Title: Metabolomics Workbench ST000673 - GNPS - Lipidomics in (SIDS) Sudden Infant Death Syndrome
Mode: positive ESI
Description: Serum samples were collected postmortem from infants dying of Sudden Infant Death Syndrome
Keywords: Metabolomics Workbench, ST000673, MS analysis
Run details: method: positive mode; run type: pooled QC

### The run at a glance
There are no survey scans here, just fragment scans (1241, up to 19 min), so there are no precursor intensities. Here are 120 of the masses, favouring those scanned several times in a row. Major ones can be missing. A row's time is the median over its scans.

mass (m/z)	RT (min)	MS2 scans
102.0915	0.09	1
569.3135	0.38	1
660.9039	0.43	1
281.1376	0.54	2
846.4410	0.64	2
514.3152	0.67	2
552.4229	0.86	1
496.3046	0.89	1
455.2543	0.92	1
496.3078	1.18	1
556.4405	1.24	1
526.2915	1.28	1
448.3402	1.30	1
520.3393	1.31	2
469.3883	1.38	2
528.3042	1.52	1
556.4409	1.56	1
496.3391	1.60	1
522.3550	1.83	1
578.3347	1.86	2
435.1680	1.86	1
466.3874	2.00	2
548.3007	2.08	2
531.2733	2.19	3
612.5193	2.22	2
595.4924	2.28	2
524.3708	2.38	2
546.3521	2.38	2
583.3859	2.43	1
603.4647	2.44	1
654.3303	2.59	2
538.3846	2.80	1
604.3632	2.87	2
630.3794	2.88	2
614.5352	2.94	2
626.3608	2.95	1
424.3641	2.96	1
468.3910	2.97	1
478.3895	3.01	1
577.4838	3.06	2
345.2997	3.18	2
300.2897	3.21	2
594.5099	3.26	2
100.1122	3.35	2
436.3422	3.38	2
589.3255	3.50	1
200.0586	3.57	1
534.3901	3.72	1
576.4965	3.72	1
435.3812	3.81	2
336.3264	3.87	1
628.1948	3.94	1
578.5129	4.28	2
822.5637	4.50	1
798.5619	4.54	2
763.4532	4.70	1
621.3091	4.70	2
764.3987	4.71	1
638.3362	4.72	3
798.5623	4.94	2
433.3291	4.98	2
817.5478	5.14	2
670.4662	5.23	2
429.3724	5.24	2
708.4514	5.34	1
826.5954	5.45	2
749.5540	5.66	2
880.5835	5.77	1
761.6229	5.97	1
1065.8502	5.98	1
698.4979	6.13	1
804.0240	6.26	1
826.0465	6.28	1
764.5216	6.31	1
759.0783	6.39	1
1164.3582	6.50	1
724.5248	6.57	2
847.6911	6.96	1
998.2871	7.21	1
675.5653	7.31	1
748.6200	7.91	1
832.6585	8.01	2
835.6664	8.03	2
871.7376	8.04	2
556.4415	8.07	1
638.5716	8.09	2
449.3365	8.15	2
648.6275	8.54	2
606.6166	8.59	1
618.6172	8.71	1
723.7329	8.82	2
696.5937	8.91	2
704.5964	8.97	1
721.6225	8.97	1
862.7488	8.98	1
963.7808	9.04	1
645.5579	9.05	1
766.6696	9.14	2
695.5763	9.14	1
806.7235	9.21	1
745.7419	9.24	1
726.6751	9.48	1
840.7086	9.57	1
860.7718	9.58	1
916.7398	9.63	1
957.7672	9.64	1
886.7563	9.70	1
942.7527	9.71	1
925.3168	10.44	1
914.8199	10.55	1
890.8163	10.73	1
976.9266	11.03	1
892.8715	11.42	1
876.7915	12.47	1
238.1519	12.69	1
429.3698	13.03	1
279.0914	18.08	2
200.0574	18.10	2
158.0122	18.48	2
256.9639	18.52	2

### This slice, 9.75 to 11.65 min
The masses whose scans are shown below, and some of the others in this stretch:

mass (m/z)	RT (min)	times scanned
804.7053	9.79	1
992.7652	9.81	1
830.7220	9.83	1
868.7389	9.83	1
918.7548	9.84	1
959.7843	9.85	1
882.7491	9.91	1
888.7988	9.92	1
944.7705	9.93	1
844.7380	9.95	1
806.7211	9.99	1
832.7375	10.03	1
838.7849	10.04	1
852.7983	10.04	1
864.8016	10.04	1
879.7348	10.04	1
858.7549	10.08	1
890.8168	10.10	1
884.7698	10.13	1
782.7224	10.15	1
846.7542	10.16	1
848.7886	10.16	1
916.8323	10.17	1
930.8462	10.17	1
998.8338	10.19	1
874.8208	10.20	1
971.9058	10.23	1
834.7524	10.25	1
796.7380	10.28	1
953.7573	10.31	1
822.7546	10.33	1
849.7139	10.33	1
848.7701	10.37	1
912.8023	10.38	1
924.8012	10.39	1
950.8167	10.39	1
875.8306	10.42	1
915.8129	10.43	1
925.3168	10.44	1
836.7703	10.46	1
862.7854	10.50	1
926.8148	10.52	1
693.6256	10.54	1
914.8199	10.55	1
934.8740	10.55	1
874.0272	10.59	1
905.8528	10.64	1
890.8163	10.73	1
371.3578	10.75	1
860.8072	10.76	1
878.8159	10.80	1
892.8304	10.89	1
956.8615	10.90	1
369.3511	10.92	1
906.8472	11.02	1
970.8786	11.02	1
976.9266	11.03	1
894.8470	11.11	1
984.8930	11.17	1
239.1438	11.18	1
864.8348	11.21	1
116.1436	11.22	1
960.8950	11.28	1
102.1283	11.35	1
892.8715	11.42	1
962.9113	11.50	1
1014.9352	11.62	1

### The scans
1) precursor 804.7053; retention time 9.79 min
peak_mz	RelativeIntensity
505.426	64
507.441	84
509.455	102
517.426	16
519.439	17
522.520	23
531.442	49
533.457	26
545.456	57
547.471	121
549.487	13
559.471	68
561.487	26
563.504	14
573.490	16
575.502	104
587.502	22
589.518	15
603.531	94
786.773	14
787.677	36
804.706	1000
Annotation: Level 3: TG 47:3 | C50H90O6 | [M+NH4]+.
Peak assignments:
804.706: precursor
787.677: C50H91O6+ (NH3 lost)
589.518: C38H69O4+
587.502: C38H67O4+
575.502: C37H67O4+
573.490: C37H65O4+
563.504: C36H67O4+
561.487: C36H65O4+
559.471: C36H63O4+
549.487: C35H65O4+
547.471: C35H63O4+
545.456: C35H61O4+
533.457: C34H61O4+
531.442: C34H59O4+
519.439: C33H59O4+
517.426: C33H57O4+
509.455: C32H61O4+
507.441: C32H59O4+
505.426: C32H57O4+

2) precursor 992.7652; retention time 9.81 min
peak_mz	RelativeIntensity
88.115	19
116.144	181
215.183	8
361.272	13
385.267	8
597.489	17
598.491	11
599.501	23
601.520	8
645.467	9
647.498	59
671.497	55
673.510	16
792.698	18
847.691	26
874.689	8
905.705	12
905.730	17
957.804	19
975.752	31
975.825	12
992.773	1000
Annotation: Tentative composition C65H102NO6+. This scan alone may not settle the call.

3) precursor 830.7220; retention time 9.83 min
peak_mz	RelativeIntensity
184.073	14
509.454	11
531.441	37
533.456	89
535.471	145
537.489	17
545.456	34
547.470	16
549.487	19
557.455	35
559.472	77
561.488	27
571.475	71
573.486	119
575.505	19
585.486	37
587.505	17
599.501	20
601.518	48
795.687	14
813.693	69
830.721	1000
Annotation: [M+NH4]+ of TG 49:4, C52H92O6 (rule-based lipid annotation).
Peak assignments:
830.721: precursor
813.693: C52H93O6+ (NH3 lost)
795.687: C52H91O5+ (H2O + NH3 lost)
601.518: C39H69O4+
599.501: C39H67O4+
587.505: C38H67O4+
585.486: C38H65O4+
575.505: C37H67O4+
573.486: C37H65O4+
571.475: C37H63O4+
561.488: C36H65O4+
559.472: C36H63O4+
557.455: C36H61O4+
549.487: C35H65O4+
547.470: C35H63O4+
545.456: C35H61O4+
537.489: C34H65O4+
535.471: C34H63O4+
533.456: C34H61O4+
531.441: C34H59O4+
509.454: C32H61O4+

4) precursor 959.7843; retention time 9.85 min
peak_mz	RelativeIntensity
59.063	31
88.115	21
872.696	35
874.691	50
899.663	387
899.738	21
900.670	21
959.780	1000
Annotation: Tentative composition C61H103N2O6+. Another ion of the same compound would help confirm this.

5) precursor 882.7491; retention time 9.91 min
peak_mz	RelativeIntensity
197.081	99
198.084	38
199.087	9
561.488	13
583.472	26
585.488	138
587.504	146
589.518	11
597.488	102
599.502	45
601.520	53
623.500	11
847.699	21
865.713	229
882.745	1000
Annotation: Level 4: C56H100NO6+.
Peak assignments:
882.745: precursor
623.500: C41H67O4+
601.520: C39H69O4+
599.502: C39H67O4+
597.488: C39H65O4+
589.518: C38H69O4+
587.504: C38H67O4+
585.488: C38H65O4+
583.472: C38H63O4+
561.488: C36H65O4+
197.081: C10H13O4+

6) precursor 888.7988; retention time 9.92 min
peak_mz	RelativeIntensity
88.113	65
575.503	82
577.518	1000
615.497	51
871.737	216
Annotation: C56H106NO6+; most likely C56H102O6 as [M+NH4]+. No structure assigned.
Peak assignments:
577.518: C37H69O4+
575.503: C37H67O4+

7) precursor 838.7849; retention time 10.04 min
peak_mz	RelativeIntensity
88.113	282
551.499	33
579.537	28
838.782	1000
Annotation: Composition C52H104NO6+; not identified further. Likely class: Glycerolipids.
Peak assignments:
838.782: precursor
579.537: C37H71O4+

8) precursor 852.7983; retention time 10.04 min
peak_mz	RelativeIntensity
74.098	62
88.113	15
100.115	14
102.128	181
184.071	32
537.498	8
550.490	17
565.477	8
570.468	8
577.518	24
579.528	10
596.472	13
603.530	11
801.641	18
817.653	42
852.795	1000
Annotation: Small ions: 102.128 C6H16N+, 88.113 C5H14N+.

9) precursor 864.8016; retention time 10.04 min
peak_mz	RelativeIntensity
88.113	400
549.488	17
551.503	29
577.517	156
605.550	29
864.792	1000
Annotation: Composition C54H106NO6+; not identified further. Likely class: Glycerolipids.
Peak assignments:
864.792: precursor
605.550: C39H73O4+
577.517: C37H69O4+
551.503: C35H67O4+
549.488: C35H65O4+

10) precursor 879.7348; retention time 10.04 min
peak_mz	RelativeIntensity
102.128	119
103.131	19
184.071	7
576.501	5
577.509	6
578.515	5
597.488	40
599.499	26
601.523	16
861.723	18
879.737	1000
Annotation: Tentative composition C55H100NaO6+. This scan alone may not settle the call.

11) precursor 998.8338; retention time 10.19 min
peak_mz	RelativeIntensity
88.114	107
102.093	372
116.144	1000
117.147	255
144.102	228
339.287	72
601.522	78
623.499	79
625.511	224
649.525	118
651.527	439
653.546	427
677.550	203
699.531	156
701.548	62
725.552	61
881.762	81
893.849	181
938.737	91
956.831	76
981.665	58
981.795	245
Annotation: Small ions: 144.102 C7H14NO2+, 116.144 C7H18N+.

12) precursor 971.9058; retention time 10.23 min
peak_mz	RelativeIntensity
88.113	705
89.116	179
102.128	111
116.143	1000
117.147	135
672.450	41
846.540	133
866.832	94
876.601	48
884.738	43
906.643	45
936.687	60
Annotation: Small ions: 116.143 C7H18N+, 102.128 C6H16N+.

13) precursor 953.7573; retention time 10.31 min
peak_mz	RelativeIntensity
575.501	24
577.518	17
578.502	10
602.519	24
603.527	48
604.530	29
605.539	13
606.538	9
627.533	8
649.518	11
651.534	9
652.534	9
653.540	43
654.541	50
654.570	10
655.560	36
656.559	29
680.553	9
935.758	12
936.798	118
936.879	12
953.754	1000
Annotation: Composition C61H102NaO6+; not identified further. Another ion of the same compound would help confirm this.

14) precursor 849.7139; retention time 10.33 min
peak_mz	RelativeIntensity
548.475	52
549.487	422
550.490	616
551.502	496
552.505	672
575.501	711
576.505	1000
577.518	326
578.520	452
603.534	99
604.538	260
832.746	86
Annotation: Tentative composition C52H97O8+.

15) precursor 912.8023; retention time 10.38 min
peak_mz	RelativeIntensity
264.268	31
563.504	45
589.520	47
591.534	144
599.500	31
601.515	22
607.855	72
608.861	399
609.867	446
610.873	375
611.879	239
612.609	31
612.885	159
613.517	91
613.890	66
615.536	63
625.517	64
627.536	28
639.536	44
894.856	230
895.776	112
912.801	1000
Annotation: Lipid: TG 55:5 (C58H102O6, [M+NH4]+).
Peak assignments:
912.801: precursor
895.776: C58H103O6+ (NH3 lost)
639.536: C42H71O4+
627.536: C41H71O4+
625.517: C41H69O4+
615.536: C40H71O4+
613.517: C40H69O4+
612.609: C42H78NO+
599.500: C39H67O4+
591.534: C38H71O4+
589.520: C38H69O4+
563.504: C36H67O4+
264.268: C18H34N+

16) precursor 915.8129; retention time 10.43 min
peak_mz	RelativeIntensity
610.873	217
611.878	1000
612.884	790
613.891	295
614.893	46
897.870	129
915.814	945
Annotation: Tentative composition C57H107N2O6+. Another ion of the same compound would help confirm this. Some main peaks are unassigned, so the spectrum may be mixed.

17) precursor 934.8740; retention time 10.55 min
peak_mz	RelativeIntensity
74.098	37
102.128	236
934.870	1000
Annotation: Tentative composition C59H114NO6+. What was isolated is the M+2 isotope of that ion.

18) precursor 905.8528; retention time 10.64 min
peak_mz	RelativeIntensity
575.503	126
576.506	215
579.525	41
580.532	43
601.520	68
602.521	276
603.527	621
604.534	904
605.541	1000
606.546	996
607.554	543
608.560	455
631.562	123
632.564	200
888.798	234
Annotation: Tentative composition C58H113O6+. Another ion of the same compound would help confirm this.

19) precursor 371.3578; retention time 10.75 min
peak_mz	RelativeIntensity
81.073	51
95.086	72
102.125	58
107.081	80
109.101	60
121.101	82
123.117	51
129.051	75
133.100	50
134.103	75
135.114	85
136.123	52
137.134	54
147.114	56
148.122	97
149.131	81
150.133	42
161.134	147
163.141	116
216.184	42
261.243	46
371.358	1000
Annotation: Small ions: 123.117 C9H15+, 121.101 C9H13+, 109.101 C8H13+, 107.081 C3H11N2O2+, 95.086 C7H11+.

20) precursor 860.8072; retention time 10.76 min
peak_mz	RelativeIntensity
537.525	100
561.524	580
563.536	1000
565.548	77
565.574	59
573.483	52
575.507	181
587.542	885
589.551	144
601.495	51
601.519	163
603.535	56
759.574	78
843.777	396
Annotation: Composition C55H106NO5+; not identified further. Likely class: Glycerolipids. This scan alone may not settle the call.
Peak assignments:
843.777: C55H103O5+ (NH3 lost)
603.535: C39H71O4+
587.542: C39H71O3+
561.524: C37H69O3+
537.525: C35H69O3+

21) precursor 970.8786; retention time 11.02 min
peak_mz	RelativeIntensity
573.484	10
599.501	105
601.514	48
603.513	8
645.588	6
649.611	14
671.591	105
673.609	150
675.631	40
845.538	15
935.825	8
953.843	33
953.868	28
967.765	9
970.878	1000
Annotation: Tentative composition C62H116NO6+. This spectrum alone may not be enough to confirm it.

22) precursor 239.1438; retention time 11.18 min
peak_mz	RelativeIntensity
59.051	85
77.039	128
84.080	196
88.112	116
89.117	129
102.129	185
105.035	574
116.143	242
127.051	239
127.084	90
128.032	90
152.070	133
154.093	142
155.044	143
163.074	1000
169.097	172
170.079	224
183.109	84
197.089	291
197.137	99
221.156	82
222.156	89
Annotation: Small ions: 88.112 C5H14N+, 77.039 C6H5+.

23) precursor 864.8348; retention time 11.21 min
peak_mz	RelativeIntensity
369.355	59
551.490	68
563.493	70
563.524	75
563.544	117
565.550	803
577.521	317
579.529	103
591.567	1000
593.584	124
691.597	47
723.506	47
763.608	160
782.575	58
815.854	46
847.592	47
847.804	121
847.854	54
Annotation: Tentative composition C55H110NO5+. Another ion of the same compound would help confirm this.

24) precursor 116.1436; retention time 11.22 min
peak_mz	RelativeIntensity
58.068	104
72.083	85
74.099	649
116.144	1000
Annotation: Tentative composition C7H18N+. This scan alone may not settle the call.

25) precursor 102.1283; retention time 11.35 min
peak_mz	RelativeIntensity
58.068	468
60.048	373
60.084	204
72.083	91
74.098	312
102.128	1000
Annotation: Tentative composition C6H16N+. Some main peaks are unassigned, so the spectrum may be mixed.

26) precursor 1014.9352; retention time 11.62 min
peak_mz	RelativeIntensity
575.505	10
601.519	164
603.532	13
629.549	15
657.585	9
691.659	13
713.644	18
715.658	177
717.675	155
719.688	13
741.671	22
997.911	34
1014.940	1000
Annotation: Tentative composition C65H124NO6+.
Peak assignments:
1014.940: precursor
997.911: C65H121O6+ (NH3 lost)
719.688: C47H91O4+
717.675: C47H89O4+
715.658: C47H87O4+
713.644: C47H85O4+
691.659: C45H87O4+
657.585: C43H77O4+
629.549: C41H73O4+
603.532: C39H71O4+
601.519: C39H69O4+
575.505: C37H67O4+

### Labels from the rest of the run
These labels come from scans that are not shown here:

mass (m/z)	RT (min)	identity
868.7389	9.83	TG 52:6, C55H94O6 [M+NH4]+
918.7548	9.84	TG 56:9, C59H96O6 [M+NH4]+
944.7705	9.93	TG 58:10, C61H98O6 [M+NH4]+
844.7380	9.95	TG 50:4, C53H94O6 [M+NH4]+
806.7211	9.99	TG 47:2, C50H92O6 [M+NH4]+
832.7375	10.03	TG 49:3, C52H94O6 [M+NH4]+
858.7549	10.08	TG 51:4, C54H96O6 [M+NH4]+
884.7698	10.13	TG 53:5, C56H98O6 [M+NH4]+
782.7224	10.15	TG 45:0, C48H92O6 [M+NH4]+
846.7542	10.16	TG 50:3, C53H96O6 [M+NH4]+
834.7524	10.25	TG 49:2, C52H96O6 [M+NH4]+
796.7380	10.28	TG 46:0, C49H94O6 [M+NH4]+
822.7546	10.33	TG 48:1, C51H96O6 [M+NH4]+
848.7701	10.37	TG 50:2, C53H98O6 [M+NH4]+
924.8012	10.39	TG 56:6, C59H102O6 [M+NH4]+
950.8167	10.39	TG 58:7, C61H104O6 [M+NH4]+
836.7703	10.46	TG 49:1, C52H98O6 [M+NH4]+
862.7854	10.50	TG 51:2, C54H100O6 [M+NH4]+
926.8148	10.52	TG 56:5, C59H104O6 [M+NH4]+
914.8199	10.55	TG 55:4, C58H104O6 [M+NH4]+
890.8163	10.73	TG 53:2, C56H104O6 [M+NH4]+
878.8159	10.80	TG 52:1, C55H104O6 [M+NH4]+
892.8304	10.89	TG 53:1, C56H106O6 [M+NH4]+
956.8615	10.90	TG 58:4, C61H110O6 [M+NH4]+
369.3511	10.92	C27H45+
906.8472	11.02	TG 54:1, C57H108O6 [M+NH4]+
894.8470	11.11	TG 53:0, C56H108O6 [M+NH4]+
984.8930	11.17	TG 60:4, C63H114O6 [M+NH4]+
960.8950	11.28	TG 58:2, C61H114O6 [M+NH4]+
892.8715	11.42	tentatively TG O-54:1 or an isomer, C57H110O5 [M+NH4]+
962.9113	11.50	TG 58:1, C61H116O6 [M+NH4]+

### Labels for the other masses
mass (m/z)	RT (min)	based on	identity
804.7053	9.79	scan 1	TG 47:3, C50H90O6 [M+NH4]+
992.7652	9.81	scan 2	tentatively C65H102NO6+
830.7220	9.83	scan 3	TG 49:4, C52H92O6 [M+NH4]+
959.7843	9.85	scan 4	tentatively C61H103N2O6+
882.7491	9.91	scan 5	C56H100NO6+
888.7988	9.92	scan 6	probably C56H102O6 [M+NH4]+
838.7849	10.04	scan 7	C52H104NO6+
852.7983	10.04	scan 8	unassigned
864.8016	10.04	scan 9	C54H106NO6+
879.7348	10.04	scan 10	tentatively C55H100NaO6+
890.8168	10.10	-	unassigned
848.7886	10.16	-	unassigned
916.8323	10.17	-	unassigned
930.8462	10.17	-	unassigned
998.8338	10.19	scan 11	unassigned
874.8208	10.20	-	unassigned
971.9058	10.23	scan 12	unassigned
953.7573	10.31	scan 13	probably C61H102NaO6+
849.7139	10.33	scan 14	tentatively C52H97O8+
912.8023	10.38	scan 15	TG 55:5, C58H102O6 [M+NH4]+
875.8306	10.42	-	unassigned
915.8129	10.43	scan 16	tentatively C57H107N2O6+ (the spectrum may be mixed)
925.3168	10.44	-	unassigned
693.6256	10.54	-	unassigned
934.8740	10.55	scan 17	perhaps an isotope peak of C59H114NO6+
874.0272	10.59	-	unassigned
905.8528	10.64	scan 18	tentatively C58H113O6+
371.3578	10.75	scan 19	unassigned
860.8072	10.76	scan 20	probably C55H106NO5+
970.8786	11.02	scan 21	tentatively C62H116NO6+
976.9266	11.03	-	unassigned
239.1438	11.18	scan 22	unassigned
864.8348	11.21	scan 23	tentatively C55H110NO5+
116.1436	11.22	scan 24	tentatively C7H18N+
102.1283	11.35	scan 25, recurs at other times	tentatively C6H16N+ (the spectrum may be mixed) (perhaps background, or a peak's tail)
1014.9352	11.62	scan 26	tentatively C65H124NO6+